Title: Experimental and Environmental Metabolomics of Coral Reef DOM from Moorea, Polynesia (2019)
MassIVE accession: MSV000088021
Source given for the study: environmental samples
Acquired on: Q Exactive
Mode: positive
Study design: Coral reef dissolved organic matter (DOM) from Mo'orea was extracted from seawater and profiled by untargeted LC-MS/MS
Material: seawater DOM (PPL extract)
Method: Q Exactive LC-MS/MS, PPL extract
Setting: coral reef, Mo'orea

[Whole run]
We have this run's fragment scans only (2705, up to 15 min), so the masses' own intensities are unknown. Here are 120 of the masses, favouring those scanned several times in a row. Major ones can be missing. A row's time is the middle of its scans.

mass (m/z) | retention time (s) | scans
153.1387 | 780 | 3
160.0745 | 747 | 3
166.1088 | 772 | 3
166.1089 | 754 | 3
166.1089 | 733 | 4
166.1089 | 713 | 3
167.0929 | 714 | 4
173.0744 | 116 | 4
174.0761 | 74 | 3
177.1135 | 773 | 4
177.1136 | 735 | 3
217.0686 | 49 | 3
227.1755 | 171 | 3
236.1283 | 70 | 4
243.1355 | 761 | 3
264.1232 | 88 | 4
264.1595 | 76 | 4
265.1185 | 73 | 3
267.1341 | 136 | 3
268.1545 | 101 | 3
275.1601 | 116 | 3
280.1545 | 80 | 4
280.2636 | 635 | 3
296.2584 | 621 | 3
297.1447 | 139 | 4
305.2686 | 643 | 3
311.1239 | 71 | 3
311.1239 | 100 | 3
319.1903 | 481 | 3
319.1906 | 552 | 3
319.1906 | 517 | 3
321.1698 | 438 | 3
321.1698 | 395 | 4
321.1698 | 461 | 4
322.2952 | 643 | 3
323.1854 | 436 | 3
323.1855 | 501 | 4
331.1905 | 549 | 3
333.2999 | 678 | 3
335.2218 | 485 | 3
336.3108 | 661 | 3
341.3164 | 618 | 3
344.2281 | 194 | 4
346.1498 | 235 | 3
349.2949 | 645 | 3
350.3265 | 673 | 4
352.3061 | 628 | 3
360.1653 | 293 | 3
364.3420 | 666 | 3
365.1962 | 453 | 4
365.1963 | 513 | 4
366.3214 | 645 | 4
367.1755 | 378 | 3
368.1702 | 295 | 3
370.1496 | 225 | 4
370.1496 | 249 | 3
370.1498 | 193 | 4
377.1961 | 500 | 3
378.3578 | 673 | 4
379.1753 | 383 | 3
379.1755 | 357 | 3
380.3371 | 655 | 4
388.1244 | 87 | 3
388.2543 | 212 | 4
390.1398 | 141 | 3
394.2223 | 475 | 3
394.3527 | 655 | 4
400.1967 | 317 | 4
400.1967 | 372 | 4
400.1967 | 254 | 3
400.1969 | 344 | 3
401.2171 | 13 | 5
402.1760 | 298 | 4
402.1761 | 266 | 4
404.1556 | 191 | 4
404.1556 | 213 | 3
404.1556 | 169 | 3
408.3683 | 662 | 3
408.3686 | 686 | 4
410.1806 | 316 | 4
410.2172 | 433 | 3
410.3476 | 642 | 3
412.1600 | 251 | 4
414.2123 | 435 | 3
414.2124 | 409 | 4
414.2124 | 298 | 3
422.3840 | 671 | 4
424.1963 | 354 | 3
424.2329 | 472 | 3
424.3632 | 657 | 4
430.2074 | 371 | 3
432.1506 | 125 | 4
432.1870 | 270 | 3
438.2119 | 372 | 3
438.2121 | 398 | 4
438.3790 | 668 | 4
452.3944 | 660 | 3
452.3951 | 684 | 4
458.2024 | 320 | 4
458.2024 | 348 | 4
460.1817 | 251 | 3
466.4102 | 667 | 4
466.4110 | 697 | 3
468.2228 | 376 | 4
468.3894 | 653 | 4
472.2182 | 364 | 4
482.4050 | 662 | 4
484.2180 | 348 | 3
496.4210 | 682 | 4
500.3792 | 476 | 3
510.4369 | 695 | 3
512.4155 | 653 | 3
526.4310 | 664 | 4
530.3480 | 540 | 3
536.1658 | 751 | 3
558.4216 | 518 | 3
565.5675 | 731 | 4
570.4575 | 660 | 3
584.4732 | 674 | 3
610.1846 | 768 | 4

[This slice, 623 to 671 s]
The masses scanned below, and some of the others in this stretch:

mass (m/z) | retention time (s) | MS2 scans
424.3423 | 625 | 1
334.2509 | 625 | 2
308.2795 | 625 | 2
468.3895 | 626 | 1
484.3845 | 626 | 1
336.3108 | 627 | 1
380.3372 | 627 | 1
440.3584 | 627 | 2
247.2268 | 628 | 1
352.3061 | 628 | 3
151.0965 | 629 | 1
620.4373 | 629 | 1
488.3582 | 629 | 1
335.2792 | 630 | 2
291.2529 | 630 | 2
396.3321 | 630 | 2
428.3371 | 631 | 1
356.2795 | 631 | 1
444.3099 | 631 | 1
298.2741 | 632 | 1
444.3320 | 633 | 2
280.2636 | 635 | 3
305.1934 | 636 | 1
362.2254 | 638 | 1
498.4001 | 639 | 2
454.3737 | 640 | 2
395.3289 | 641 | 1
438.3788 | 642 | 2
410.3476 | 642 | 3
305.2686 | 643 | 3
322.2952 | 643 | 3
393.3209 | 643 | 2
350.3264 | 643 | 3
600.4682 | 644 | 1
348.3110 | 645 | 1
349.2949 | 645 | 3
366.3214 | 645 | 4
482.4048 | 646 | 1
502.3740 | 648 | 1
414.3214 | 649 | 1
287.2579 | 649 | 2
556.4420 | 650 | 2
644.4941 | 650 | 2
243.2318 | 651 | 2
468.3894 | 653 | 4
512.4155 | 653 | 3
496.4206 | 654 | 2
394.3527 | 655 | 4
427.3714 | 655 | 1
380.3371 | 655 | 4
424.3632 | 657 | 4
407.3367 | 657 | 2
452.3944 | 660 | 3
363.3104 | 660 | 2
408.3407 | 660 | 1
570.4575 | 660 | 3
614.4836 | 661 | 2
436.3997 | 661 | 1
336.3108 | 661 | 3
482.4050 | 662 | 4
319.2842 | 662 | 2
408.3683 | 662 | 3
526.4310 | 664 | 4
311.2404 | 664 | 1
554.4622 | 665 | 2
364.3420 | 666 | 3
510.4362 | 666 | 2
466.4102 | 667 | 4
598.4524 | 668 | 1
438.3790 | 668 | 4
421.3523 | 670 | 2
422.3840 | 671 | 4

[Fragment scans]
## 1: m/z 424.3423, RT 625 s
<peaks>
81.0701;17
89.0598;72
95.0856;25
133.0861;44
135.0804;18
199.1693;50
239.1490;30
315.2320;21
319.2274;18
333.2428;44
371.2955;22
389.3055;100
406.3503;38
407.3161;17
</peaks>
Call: Ion C25H46NO4+, likely [M+NH4]+ of C25H42O4; structure open. (p = 0.93).
Assigned peaks:
  407.3161: C25H43O4+ (NH3 lost)
  389.3055: C25H41O3+ (H2O + NH3 lost)
  371.2955: C25H39O2+ (2 H2O + NH3 lost)
  199.1693: C12H23O2+
  135.0804: C9H11O+
  95.0856: C7H11+
  81.0701: C6H9+

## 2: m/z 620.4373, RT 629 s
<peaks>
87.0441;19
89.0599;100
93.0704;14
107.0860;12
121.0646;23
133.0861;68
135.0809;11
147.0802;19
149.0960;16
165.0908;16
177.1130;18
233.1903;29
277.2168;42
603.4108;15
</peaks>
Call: Composition C32H62NO10+; not identified further. (p = 1.00).
Assigned peaks:
  603.4108: C32H59O10+ (NH3 lost)
  277.2168: C18H29O2+
  233.1903: C16H25O+
  177.1130: C8H17O4+
  165.0908: C10H13O2+
  149.0960: C10H13O+
  147.0802: C10H11O+
  135.0809: C9H11O+
  133.0861: C6H13O3+
  121.0646: C8H9O+
  107.0860: C8H11+
  93.0704: C7H9+
  89.0599: C4H9O2+
  87.0441: C4H7O2+

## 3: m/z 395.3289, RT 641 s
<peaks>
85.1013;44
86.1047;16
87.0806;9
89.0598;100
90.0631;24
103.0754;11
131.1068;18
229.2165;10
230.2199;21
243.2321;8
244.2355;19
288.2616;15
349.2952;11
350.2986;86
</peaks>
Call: Fragments with one fitting formula: 131.1068 C7H15O2+, 103.0754 C5H11O2+, 89.0598 C4H9O2+, 87.0806 C5H11O+, 85.1013 C6H13+. Often a marker: 89.0598 (polyethylene glycol unit); isomers are possible.

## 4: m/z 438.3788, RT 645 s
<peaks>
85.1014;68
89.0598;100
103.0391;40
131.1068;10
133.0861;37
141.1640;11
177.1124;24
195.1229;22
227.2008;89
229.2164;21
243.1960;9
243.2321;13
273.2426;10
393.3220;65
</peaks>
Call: Ion C23H52NO6+, likely [M+NH4]+ of C23H48O6; structure open. (p = 0.74).
Assigned peaks:
  393.3220: C21H45O6+ (C2H7N lost)
  229.2164: C14H29O2+
  227.2008: C14H27O2+
  195.1229: C8H19O5+
  141.1640: C10H21+
  131.1068: C7H15O2+
  103.0391: C4H7O3+
  85.1014: C6H13+

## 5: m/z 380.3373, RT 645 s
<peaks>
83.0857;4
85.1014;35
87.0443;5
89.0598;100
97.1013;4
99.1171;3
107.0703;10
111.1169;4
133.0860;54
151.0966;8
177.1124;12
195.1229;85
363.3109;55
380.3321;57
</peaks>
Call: Neutral losses: NH3 to 363.3109. Fragments with one fitting formula: 151.0966 C6H15O4+, 133.0860 C6H13O3+, 107.0703 C4H11O3+, 89.0598 C4H9O2+, 87.0443 C4H7O2+, 85.1014 C6H13+. Often a marker: 133.0860 (polyethylene glycol unit), 89.0598 (polyethylene glycol unit); isomers are possible.

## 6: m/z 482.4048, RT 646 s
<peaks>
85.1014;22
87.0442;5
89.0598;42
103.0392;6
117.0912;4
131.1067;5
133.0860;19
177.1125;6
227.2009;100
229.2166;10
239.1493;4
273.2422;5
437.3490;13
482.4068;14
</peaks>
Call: Ion C25H56NO7+, likely [M+NH4]+ of C25H52O7; structure open. (p = 0.89).
Assigned peaks:
  482.4068: C25H56NO7+ (precursor)
  239.1493: C10H23O6+
  229.2166: C14H29O2+
  227.2009: C14H27O2+
  131.1067: C7H15O2+
  103.0392: C4H7O3+
  87.0442: C4H7O2+
  85.1014: C6H13+
Candidates for C25H52O7 [M+NH4]+, with the chance of each:
  CCCCCCCCCCCCCOCCOCCOCCOCCOCCOCCO, p=46%
  CC(C)CCCCCCCCCCOCCOCCOCCOCCOCCOCCO, p=4%
  something else, p=50%

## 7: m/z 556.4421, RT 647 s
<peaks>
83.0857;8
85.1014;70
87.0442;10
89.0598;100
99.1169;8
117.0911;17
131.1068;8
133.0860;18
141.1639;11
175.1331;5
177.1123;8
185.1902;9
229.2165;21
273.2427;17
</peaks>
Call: [M+NH4]+ of C28H58O9; a weak lead is Octaethylene glycol monododecyl ether, CCCCCCCCCCCCOCCOCCOCCOCCOCCOCCOCCOCCO or something close to it. (p = 0.51). Likely class: Organooxygen compounds.
Assigned peaks:
  273.2427: C16H33O3+
  229.2165: C14H29O2+
  185.1902: C12H25O+
  177.1123: C8H17O4+
  175.1331: C9H19O3+
  141.1639: C10H21+
  133.0860: C6H13O3+
  131.1068: C7H15O2+
  117.0911: C6H13O2+
  99.1169: C7H15+
  89.0598: C4H9O2+
  87.0442: C4H7O2+
  85.1014: C6H13+
  83.0857: C6H11+

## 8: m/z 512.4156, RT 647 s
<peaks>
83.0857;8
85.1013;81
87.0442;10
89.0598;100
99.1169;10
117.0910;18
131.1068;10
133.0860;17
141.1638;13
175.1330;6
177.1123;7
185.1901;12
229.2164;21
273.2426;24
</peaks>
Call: [M+NH4]+ of C26H54O8; a weak lead is Dodecylheptaglycol, CCCCCCCCCCCCOCCOCCOCCOCCOCCOCCOCCO or something close to it. (p = 0.51). Likely class: Organooxygen compounds.
Assigned peaks:
  273.2426: C16H33O3+
  229.2164: C14H29O2+
  185.1901: C12H25O+
  177.1123: C8H17O4+
  175.1330: C9H19O3+
  141.1638: C10H21+
  133.0860: C6H13O3+
  131.1068: C7H15O2+
  117.0910: C6H13O2+
  99.1169: C7H15+
  89.0598: C4H9O2+
  87.0442: C4H7O2+
  85.1013: C6H13+
  83.0857: C6H11+

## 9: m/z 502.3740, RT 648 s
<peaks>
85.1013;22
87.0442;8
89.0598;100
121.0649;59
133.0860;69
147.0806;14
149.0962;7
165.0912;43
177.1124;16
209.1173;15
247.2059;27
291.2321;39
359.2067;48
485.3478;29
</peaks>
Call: Ion C27H52NO7+, likely [M+NH4]+ of C27H48O7; structure open. (p = 1.00). Likely class: Benzene and substituted derivatives.
Assigned peaks:
  485.3478: C27H49O7+ (NH3 lost)
  359.2067: C18H31O7+ (C9H21N lost)
  247.2059: C17H27O+
  209.1173: C12H17O3+
  165.0912: C10H13O2+
  149.0962: C10H13O+
  147.0806: C10H11O+
  121.0649: C8H9O+
  87.0442: C4H7O2+
  85.1013: C6H13+
Candidates for C27H48O7 [M+NH4]+, with the chance of each:
  CCCCCCC(C)(C)c1ccc(OCCOCCOCCOCCOCCOCCO)cc1, p=21%
  CCCCCCCCCc1ccc(OCCOCCOCCOCCOCCOCCO)cc1, p=14%
  something else, p=65%

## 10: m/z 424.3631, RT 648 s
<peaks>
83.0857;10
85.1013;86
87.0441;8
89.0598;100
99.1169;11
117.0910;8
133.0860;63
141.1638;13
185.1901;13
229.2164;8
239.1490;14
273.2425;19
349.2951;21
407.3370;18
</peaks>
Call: Likely Laureth-5, CCCCCCCCCCCCOCCOCCOCCOCCOCCO or a close isomer (C22H46O6, [M+NH4]+). (p = 0.70). Likely class: Organooxygen compounds.
Assigned peaks:
  407.3370: C22H47O6+ (NH3 lost)
  349.2951: C19H41O5+ (C3H9NO lost)
  239.1490: C10H23O6+ (C12H27N lost)
  229.2164: C14H29O2+
  185.1901: C12H25O+
  141.1638: C10H21+
  117.0910: C6H13O2+
  99.1169: C7H15+
  87.0441: C4H7O2+
  85.1013: C6H13+
  83.0857: C6H11+

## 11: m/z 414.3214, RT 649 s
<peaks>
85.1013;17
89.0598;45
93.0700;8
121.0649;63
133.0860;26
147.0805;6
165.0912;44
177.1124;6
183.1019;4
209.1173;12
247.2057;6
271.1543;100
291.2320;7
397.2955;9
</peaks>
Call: Ion C23H44NO5+, likely [M+NH4]+ of C23H40O5; structure open. (p = 1.00).
Assigned peaks:
  397.2955: C23H41O5+ (NH3 lost)
  271.1543: C14H23O5+ (C9H21N lost)
  209.1173: C12H17O3+
  183.1019: C10H15O3+
  165.0912: C10H13O2+
  147.0805: C10H11O+
  121.0649: C8H9O+
  93.0700: C7H9+
  85.1013: C6H13+

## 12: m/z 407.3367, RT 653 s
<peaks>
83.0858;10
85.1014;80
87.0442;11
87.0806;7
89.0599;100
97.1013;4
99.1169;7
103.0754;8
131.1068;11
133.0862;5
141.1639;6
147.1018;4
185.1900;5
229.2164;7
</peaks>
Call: Comes out with scan 10, and together they fit one molecule, C22H46O6, as [M+NH4]+ there and [M+H]+ here. [M+H]+ of C22H46O6; a weak lead is Laureth-5, CCCCCCCCCCCCOCCOCCOCCOCCOCCO or something close to it. (p = 0.50). Likely class: Organooxygen compounds.
Assigned peaks:
  229.2164: C14H29O2+ (C8H18O4 lost)
  185.1900: C12H25O+
  141.1639: C10H21+
  131.1068: C7H15O2+
  103.0754: C5H11O2+
  99.1169: C7H15+
  87.0806: C5H11O+
  87.0442: C4H7O2+
  85.1014: C6H13+
  83.0858: C6H11+

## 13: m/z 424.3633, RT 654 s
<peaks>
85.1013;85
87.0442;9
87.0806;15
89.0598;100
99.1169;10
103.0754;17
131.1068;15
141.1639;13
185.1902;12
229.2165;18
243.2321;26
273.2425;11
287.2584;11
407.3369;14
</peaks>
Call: Likely Laureth-5, CCCCCCCCCCCCOCCOCCOCCOCCOCCO or a close isomer (C22H46O6, [M+NH4]+). (p = 0.71). Likely class: Organooxygen compounds.
Assigned peaks:
  407.3369: C22H47O6+ (NH3 lost)
  229.2165: C14H29O2+
  185.1902: C12H25O+
  141.1639: C10H21+
  131.1068: C7H15O2+
  103.0754: C5H11O2+
  99.1169: C7H15+
  87.0806: C5H11O+
  87.0442: C4H7O2+
  85.1013: C6H13+

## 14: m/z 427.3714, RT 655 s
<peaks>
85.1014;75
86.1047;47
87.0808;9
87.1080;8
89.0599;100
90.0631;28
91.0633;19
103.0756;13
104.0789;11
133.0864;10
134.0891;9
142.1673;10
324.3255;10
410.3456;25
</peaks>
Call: Neutral losses: NH3 to 410.3456. Fragments with one fitting formula: 133.0864 C6H13O3+, 103.0756 C5H11O2+, 89.0599 C4H9O2+, 87.0808 C5H11O+, 85.1014 C6H13+. Often a marker: 89.0599 (polyethylene glycol unit); isomers are possible.

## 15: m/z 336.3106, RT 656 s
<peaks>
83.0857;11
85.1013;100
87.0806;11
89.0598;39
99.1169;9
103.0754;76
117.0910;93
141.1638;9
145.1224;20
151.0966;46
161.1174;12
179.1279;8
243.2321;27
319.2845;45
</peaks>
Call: [M+NH4]+ of C18H38O4; a weak lead is Triethylene Glycol Monododecyl Ether, CCCCCCCCCCCCOCCOCCOCCO or something close to it. (p = 0.70). Likely class: Organooxygen compounds.
Assigned peaks:
  319.2845: C18H39O4+ (NH3 lost)
  243.2321: C15H31O2+
  179.1279: C8H19O4+ (C10H23N lost)
  161.1174: C8H17O3+
  151.0966: C6H15O4+ (C12H27N lost)
  145.1224: C8H17O2+
  141.1638: C10H21+
  117.0910: C6H13O2+
  103.0754: C5H11O2+
  99.1169: C7H15+
  87.0806: C5H11O+
  85.1013: C6H13+
  83.0857: C6H11+

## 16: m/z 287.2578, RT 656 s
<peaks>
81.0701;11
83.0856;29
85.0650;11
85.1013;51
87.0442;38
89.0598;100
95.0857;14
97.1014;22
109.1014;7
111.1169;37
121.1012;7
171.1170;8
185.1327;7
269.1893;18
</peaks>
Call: Ion C17H35O3+, likely [M+H]+ of C17H34O3; structure open. (p = 0.84).
Assigned peaks:
  121.1012: C9H13+
  111.1169: C8H15+ (C9H20O3 lost)
  109.1014: C8H13+
  97.1014: C7H13+ (C10H22O3 lost)
  95.0857: C7H11+
  87.0442: C4H7O2+
  85.1013: C6H13+
  85.0650: C5H9O+
  83.0856: C6H11+
  81.0701: C6H9+

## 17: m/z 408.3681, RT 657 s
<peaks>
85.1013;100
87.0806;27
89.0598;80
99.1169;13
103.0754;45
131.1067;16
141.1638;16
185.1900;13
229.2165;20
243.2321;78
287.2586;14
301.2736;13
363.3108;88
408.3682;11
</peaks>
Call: Tentative composition C22H50NO5+. (p = 0.62).
Assigned peaks:
  408.3682: C22H50NO5+ (precursor)
  363.3108: C20H43O5+ (C2H7N lost)
  185.1900: C12H25O+
  141.1638: C10H21+
  131.1067: C7H15O2+
  103.0754: C5H11O2+
  99.1169: C7H15+
  87.0806: C5H11O+
  85.1013: C6H13+
Candidates for C22H46O5 [M+NH4]+, with the chance of each:
  1-[2-[2-[2-(2-ethoxyethoxy)ethoxy]ethoxy]ethoxy]dodecane, CCCCCCCCCCCCOCCOCCOCCOCCOCC, p=9%
  2-[2-[2-(2-tetradecoxyethoxy)ethoxy]ethoxy]ethanol, CCCCCCCCCCCCCCOCCOCCOCCOCCO, p=5%
  something else, p=86%

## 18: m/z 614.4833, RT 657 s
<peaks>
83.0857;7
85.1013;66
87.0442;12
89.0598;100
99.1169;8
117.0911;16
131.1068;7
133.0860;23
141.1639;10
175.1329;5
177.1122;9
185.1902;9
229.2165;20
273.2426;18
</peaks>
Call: Ion C31H68NO10+, likely [M+NH4]+ of C31H64O10; structure open. (p = 1.00). Likely class: Organooxygen compounds.
Assigned peaks:
  273.2426: C16H33O3+
  229.2165: C14H29O2+
  185.1902: C12H25O+
  177.1122: C8H17O4+
  175.1329: C9H19O3+
  141.1639: C10H21+
  133.0860: C6H13O3+
  131.1068: C7H15O2+
  117.0911: C6H13O2+
  99.1169: C7H15+
  89.0598: C4H9O2+
  87.0442: C4H7O2+
  85.1013: C6H13+
  83.0857: C6H11+
Candidates for C31H64O10 [M+NH4]+, with the chance of each:
  CCCCCCCCCCOCCOCCOCCOCCOCCOCCOCCOCCOCCOC(C)C, p=18%
  something else, p=82%

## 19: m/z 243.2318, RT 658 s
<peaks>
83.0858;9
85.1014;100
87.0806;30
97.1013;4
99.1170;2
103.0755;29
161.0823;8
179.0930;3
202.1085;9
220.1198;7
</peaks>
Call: Ion C15H31O2+, likely [M+H]+ of C15H30O2; structure open. (p = 0.77).
Assigned peaks:
  103.0755: C5H11O2+ (C10H20 lost)
  87.0806: C5H11O+ (C10H20O lost)
  85.1014: C6H13+ (C9H18O2 lost)
  83.0858: C6H11+ (C9H20O2 lost)

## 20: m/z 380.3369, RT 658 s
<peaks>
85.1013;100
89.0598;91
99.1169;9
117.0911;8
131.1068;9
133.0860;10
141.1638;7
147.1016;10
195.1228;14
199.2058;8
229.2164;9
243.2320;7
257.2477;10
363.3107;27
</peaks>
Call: Likely 3,6,9,12-Tetraoxatetracosan-1-ol, CCCCCCCCCCCCOCCOCCOCCOCCO or a close isomer (C20H42O5, [M+NH4]+). (p = 0.90). Likely class: Organooxygen compounds.
Assigned peaks:
  363.3107: C20H43O5+ (NH3 lost)
  199.2058: C13H27O+
  195.1228: C8H19O5+ (C12H27N lost)
  147.1016: C7H15O3+
  141.1638: C10H21+
  131.1068: C7H15O2+
  117.0911: C6H13O2+
  99.1169: C7H15+
  85.1013: C6H13+
Candidates for C20H42O5 [M+NH4]+, with the chance of each:
  3,6,9,12-Tetraoxatetracosan-1-ol, CCCCCCCCCCCCOCCOCCOCCOCCO, p=32%
  CCCCCCCCCCOCCOCCOCC(C)OCC(C)O (in silico), p=7%
  something else, p=61%

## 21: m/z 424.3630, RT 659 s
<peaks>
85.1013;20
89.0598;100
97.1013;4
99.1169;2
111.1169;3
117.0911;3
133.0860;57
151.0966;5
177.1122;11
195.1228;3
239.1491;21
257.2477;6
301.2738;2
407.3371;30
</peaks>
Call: Likely Laureth-5, CCCCCCCCCCCCOCCOCCOCCOCCOCCO or a close isomer (C22H46O6, [M+NH4]+). (p = 0.82). Likely class: Organooxygen compounds.
Assigned peaks:
  407.3371: C22H47O6+ (NH3 lost)
  239.1491: C10H23O6+ (C12H27N lost)
  151.0966: C6H15O4+
  97.1013: C7H13+
  85.1013: C6H13+

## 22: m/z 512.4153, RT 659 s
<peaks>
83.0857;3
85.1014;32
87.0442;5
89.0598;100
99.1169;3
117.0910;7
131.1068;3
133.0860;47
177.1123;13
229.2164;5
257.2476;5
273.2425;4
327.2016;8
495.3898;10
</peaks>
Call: Likely Dodecylheptaglycol, CCCCCCCCCCCCOCCOCCOCCOCCOCCOCCOCCO or a close isomer (C26H54O8, [M+NH4]+). (p = 0.70). Likely class: Organooxygen compounds.
Assigned peaks:
  495.3898: C26H55O8+ (NH3 lost)
  327.2016: C14H31O8+ (C12H27N lost)
  257.2476: C16H33O2+
  229.2164: C14H29O2+
  177.1123: C8H17O4+
  133.0860: C6H13O3+
  117.0910: C6H13O2+
  89.0598: C4H9O2+
  87.0442: C4H7O2+
  85.1014: C6H13+

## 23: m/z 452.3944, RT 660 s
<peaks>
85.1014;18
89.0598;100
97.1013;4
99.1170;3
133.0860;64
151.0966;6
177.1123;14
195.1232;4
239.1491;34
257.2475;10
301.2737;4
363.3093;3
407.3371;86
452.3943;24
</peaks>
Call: [M+NH4]+ of C24H50O6; a weak lead is CCCCCCCCCCCCCCOCCOCCOCCOCCOCCO or something close to it. (p = 0.70). Likely class: Organooxygen compounds.
Assigned peaks:
  452.3943: C24H54NO6+ (precursor)
  407.3371: C22H47O6+ (C2H7N lost)
  239.1491: C10H23O6+
  151.0966: C6H15O4+
  85.1014: C6H13+

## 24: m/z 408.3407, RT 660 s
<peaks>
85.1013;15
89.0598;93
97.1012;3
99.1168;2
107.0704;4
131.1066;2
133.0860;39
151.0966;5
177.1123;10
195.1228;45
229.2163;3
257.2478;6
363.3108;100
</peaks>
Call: Ion C22H47O6+, likely [M+H]+ of C22H46O6; structure open. The selected precursor is its M+1 isotope peak. (p = 0.77)

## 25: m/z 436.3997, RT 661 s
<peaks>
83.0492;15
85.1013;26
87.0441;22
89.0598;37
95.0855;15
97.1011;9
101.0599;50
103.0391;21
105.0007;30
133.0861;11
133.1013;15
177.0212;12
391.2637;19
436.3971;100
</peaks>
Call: Fragments with one fitting formula: 133.1013 C10H13+, 133.0861 C6H13O3+, 103.0391 C4H7O3+, 101.0599 C5H9O2+, 97.1011 C7H13+, 95.0855 C7H11+, 89.0598 C4H9O2+, 87.0441 C4H7O2+, 85.1013 C6H13+, 83.0492 C5H7O+. Often a marker: 133.0861 (polyethylene glycol unit), 89.0598 (polyethylene glycol unit); isomers are possible.

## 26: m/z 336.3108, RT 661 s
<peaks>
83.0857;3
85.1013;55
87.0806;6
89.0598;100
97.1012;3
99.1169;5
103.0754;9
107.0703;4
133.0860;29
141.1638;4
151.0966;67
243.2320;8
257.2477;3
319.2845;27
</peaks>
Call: Likely Triethylene Glycol Monododecyl Ether, CCCCCCCCCCCCOCCOCCOCCO or a close isomer (C18H38O4, [M+NH4]+). (p = 0.72). Likely class: Organooxygen compounds.
Assigned peaks:
  319.2845: C18H39O4+ (NH3 lost)
  243.2320: C15H31O2+
  151.0966: C6H15O4+ (C12H27N lost)
  107.0703: C4H11O3+
  103.0754: C5H11O2+
  99.1169: C7H15+
  87.0806: C5H11O+
  85.1013: C6H13+

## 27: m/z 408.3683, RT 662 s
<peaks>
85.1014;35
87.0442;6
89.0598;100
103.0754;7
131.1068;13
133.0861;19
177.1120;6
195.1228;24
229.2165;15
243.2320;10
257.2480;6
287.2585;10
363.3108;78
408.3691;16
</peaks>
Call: Tentative composition C22H50NO5+. (p = 0.62).
Assigned peaks:
  408.3691: C22H50NO5+ (precursor)
  363.3108: C20H43O5+ (C2H7N lost)
  195.1228: C8H19O5+
  131.1068: C7H15O2+
  103.0754: C5H11O2+
  87.0442: C4H7O2+
  85.1014: C6H13+
Candidates for C22H46O5 [M+NH4]+, with the chance of each:
  1-[2-[2-[2-(2-ethoxyethoxy)ethoxy]ethoxy]ethoxy]dodecane, CCCCCCCCCCCCOCCOCCOCCOCCOCC, p=9%
  2-[2-[2-(2-tetradecoxyethoxy)ethoxy]ethoxy]ethanol, CCCCCCCCCCCCCCOCCOCCOCCOCCO, p=5%
  something else, p=86%

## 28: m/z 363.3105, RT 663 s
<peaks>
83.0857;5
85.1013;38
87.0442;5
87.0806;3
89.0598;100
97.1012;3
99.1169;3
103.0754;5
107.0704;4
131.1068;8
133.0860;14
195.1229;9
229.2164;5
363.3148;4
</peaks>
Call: Elutes with scan 20, and together they fit one molecule, C20H42O5, as [M+NH4]+ there and [M+H]+ here. That would make the ion C20H43O5+.
Assigned peaks:
  363.3148: C20H43O5+ (precursor)
  195.1229: C8H19O5+ (C12H24 lost)
  107.0704: C4H11O3+
  99.1169: C7H15+
  97.1012: C7H13+
  87.0442: C4H7O2+
  85.1013: C6H13+
  83.0857: C6H11+

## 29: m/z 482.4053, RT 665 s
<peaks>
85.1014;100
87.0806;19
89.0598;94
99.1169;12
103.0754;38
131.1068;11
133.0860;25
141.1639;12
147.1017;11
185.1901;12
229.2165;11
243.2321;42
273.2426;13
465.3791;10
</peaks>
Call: [M+NH4]+ of C25H52O7; a weak lead is CCCCCCCCCCCCCOCCOCCOCCOCCOCCOCCO or something close to it. (p = 0.51). Likely class: Organooxygen compounds.
Assigned peaks:
  465.3791: C25H53O7+ (NH3 lost)
  243.2321: C15H31O2+
  229.2165: C14H29O2+
  185.1901: C12H25O+
  147.1017: C7H15O3+
  141.1639: C10H21+
  131.1068: C7H15O2+
  103.0754: C5H11O2+
  99.1169: C7H15+
  87.0806: C5H11O+
  85.1014: C6H13+

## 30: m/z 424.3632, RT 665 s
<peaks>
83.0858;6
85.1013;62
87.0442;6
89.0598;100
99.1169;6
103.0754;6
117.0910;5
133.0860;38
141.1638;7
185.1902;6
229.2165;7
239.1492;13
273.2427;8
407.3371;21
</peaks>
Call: Likely Laureth-5, CCCCCCCCCCCCOCCOCCOCCOCCOCCO or a close isomer (C22H46O6, [M+NH4]+). (p = 0.71). Likely class: Organooxygen compounds.
Assigned peaks:
  407.3371: C22H47O6+ (NH3 lost)
  239.1492: C10H23O6+ (C12H27N lost)
  229.2165: C14H29O2+
  185.1902: C12H25O+
  141.1638: C10H21+
  117.0910: C6H13O2+
  103.0754: C5H11O2+
  99.1169: C7H15+
  87.0442: C4H7O2+
  85.1013: C6H13+
  83.0858: C6H11+

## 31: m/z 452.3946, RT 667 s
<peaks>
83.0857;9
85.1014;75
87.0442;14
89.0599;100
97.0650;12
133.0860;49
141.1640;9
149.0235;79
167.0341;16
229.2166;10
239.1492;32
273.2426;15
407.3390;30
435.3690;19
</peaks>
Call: [M+NH4]+ of C24H50O6; a weak lead is CCCCCCCCCCCCCCOCCOCCOCCOCCOCCO or something close to it. (p = 0.64). Likely class: Organooxygen compounds.
Assigned peaks:
  435.3690: C24H51O6+ (NH3 lost)
  239.1492: C10H23O6+
  229.2166: C14H29O2+
  141.1640: C10H21+
  97.0650: C6H9O+
  87.0442: C4H7O2+
  85.1014: C6H13+
  83.0857: C6H11+

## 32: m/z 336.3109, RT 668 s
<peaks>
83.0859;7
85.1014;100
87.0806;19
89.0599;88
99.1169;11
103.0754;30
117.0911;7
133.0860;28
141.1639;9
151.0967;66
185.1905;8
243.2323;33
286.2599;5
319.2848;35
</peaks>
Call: [M+NH4]+ of C18H38O4; a weak lead is Triethylene Glycol Monododecyl Ether, CCCCCCCCCCCCOCCOCCOCCO or something close to it. (p = 0.69). Likely class: Organooxygen compounds.
Assigned peaks:
  319.2848: C18H39O4+ (NH3 lost)
  243.2323: C15H31O2+
  151.0967: C6H15O4+ (C12H27N lost)
  141.1639: C10H21+
  117.0911: C6H13O2+
  103.0754: C5H11O2+
  99.1169: C7H15+
  87.0806: C5H11O+
  85.1014: C6H13+
  83.0859: C6H11+

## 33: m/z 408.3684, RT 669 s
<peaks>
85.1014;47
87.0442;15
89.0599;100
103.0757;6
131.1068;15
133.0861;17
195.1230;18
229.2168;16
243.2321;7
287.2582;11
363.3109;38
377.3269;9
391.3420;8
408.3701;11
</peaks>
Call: Tentative composition C22H50NO5+. (p = 0.62).
Assigned peaks:
  408.3701: C22H50NO5+ (precursor)
  391.3420: C22H47O5+ (NH3 lost)
  377.3269: C21H45O5+ (CH5N lost)
  363.3109: C20H43O5+ (C2H7N lost)
  195.1230: C8H19O5+
  131.1068: C7H15O2+
  103.0757: C5H11O2+
  87.0442: C4H7O2+
  85.1014: C6H13+
Candidates for C22H46O5 [M+NH4]+, with the chance of each:
  1-[2-[2-[2-(2-ethoxyethoxy)ethoxy]ethoxy]ethoxy]dodecane, CCCCCCCCCCCCOCCOCCOCCOCCOCC, p=9%
  2-[2-[2-(2-tetradecoxyethoxy)ethoxy]ethoxy]ethanol, CCCCCCCCCCCCCCOCCOCCOCCOCCO, p=5%
  something else, p=86%

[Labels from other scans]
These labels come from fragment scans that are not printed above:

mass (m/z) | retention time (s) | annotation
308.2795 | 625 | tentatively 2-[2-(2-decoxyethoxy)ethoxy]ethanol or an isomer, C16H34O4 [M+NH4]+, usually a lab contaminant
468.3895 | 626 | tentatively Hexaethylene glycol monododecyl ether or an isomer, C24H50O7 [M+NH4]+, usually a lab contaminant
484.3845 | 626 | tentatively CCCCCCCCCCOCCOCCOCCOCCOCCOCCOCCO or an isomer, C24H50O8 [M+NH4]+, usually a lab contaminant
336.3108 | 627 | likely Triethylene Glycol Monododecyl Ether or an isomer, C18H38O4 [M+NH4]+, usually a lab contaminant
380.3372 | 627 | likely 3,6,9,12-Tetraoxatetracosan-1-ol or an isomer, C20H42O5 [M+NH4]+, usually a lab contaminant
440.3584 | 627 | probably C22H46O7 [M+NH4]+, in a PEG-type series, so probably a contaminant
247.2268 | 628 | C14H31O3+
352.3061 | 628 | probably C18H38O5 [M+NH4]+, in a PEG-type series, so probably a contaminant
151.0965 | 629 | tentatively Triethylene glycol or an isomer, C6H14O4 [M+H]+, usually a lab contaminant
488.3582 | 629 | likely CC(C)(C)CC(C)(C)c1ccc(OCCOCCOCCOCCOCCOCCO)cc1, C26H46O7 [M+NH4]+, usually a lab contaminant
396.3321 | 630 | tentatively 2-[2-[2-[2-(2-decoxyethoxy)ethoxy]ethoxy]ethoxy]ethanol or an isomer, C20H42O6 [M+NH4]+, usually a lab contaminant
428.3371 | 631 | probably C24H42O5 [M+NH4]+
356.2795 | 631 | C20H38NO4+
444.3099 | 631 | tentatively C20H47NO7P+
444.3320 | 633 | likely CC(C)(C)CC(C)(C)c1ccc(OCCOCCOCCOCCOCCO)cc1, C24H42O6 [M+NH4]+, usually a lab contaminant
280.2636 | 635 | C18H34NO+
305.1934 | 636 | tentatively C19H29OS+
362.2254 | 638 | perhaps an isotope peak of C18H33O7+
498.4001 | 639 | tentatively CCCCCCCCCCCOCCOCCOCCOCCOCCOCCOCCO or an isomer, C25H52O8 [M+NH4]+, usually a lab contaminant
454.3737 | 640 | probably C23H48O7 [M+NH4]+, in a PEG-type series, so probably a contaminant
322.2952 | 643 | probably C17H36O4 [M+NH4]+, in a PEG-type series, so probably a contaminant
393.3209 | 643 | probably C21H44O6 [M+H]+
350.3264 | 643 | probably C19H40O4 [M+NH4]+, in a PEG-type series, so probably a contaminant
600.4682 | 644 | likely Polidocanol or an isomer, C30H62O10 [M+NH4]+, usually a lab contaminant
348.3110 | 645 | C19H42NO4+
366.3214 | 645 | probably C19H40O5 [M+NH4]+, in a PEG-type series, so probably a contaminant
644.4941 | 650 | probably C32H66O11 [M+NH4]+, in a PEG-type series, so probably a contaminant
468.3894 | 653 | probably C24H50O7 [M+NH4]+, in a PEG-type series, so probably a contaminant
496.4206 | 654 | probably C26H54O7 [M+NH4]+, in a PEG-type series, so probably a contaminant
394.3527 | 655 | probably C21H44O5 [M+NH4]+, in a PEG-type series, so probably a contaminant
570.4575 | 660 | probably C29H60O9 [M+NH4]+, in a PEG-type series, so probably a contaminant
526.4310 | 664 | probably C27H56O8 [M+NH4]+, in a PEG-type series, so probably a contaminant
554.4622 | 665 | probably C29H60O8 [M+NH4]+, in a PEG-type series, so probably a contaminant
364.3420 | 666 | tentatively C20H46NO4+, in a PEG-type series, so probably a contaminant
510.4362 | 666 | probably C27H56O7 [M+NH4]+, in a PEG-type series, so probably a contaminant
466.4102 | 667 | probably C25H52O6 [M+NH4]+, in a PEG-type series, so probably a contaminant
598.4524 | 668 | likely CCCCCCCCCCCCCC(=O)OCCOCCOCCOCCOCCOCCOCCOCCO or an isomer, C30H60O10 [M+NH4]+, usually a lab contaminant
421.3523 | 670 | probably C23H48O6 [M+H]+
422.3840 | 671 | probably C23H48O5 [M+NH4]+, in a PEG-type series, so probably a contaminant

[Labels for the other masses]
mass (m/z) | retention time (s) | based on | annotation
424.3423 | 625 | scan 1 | probably C25H42O4 [M+NH4]+
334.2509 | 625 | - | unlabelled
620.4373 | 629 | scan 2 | C32H62NO10+
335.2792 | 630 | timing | probably [M+H]+ of the molecule that gives 352.3061 (C18H38O5), in a PEG-type series, so probably a contaminant
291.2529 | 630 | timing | probably [M+H]+ of the molecule that gives 308.2795 (tentatively 2-[2-(2-decoxyethoxy)ethoxy]ethanol or an isomer), usually a lab contaminant
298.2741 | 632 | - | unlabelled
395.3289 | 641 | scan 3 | unlabelled
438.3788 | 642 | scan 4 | probably C23H48O6 [M+NH4]+, in a PEG-type series, so probably a contaminant
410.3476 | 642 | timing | probably [M+NH4]+ of the molecule that gives 393.3209 (C21H44O6)
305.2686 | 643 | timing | probably [M+H]+ of the molecule that gives 322.2952 (C17H36O4), in a PEG-type series, so probably a contaminant
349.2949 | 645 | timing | probably [M+H]+ of the molecule that gives 366.3214 (C19H40O5), in a PEG-type series, so probably a contaminant
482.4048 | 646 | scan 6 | probably C25H52O7 [M+NH4]+, in a PEG-type series, so probably a contaminant
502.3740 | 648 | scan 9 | probably C27H48O7 [M+NH4]+
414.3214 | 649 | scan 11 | probably C23H40O5 [M+NH4]+
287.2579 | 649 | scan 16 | probably C17H34O3 [M+H]+
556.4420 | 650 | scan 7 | tentatively Octaethylene glycol monododecyl ether or an isomer, C28H58O9 [M+NH4]+, usually a lab contaminant
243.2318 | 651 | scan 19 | probably C15H30O2 [M+H]+
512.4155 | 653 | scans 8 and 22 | likely Dodecylheptaglycol or an isomer, C26H54O8 [M+NH4]+, usually a lab contaminant
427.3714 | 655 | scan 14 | unlabelled
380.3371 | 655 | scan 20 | likely 3,6,9,12-Tetraoxatetracosan-1-ol or an isomer, C20H42O5 [M+NH4]+, usually a lab contaminant
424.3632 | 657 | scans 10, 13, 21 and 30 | likely Laureth-5 or an isomer, C22H46O6 [M+NH4]+, usually a lab contaminant
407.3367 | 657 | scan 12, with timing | probably [M+H]+ of the molecule that gives 424.3632 (likely Laureth-5 or an isomer), usually a lab contaminant
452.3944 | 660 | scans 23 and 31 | tentatively CCCCCCCCCCCCCCOCCOCCOCCOCCOCCO or an isomer, C24H50O6 [M+NH4]+, usually a lab contaminant
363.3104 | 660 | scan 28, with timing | probably [M+H]+ of the molecule that gives 380.3371 (likely 3,6,9,12-Tetraoxatetracosan-1-ol or an isomer), usually a lab contaminant
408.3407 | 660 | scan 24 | perhaps an isotope peak of C22H47O6+
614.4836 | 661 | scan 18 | probably C31H64O10 [M+NH4]+
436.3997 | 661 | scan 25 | unlabelled
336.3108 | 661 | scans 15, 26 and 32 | likely Triethylene Glycol Monododecyl Ether or an isomer, C18H38O4 [M+NH4]+, usually a lab contaminant
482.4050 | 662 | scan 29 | tentatively CCCCCCCCCCCCCOCCOCCOCCOCCOCCOCCO or an isomer, C25H52O7 [M+NH4]+, usually a lab contaminant
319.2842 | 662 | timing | probably [M+H]+ of the molecule that gives 336.3108 (likely Triethylene Glycol Monododecyl Ether or an isomer), usually a lab contaminant
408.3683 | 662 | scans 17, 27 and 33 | tentatively C22H50NO5+, in a PEG-type series, so probably a contaminant
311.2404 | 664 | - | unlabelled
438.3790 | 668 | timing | probably [M+NH4]+ of the molecule that gives 421.3523 (C23H48O6)

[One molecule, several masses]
- At 625 s, 2 masses probably come from one molecule, tentatively 2-[2-(2-decoxyethoxy)ethoxy]ethanol or an isomer (C16H34O4), usually a lab contaminant: 308.2795 [M+NH4]+ and 291.2529 [M+H]+.
- At 628 s, 2 masses probably come from one molecule, C18H38O5, in a PEG-type series, so probably a contaminant: 352.3061 [M+NH4]+ and 335.2792 [M+H]+.
- At 643 s, 2 masses probably come from one molecule, C17H36O4, in a PEG-type series, so probably a contaminant: 322.2952 [M+NH4]+ and 305.2686 [M+H]+.
- At 643 s, 2 masses probably come from one molecule, C21H44O6: 393.3209 [M+H]+ and 410.3476 [M+NH4]+.
- At 645 s, 2 masses probably come from one molecule, C19H40O5, in a PEG-type series, so probably a contaminant: 366.3214 [M+NH4]+ and 349.2949 [M+H]+.
- At 655 s, 2 masses probably come from one molecule, likely 3,6,9,12-Tetraoxatetracosan-1-ol or an isomer (C20H42O5), usually a lab contaminant: 380.3371 [M+NH4]+ and 363.3104 [M+H]+.
- At 657 s, 2 masses probably come from one molecule, likely Laureth-5 or an isomer (C22H46O6), usually a lab contaminant: 424.3632 [M+NH4]+ and 407.3367 [M+H]+.
- At 661 s, 2 masses probably come from one molecule, likely Triethylene Glycol Monododecyl Ether or an isomer (C18H38O4), usually a lab contaminant: 336.3108 [M+NH4]+ and 319.2842 [M+H]+.
- At 670 s, 2 masses probably come from one molecule, C23H48O6: 421.3523 [M+H]+ and 438.3790 [M+NH4]+.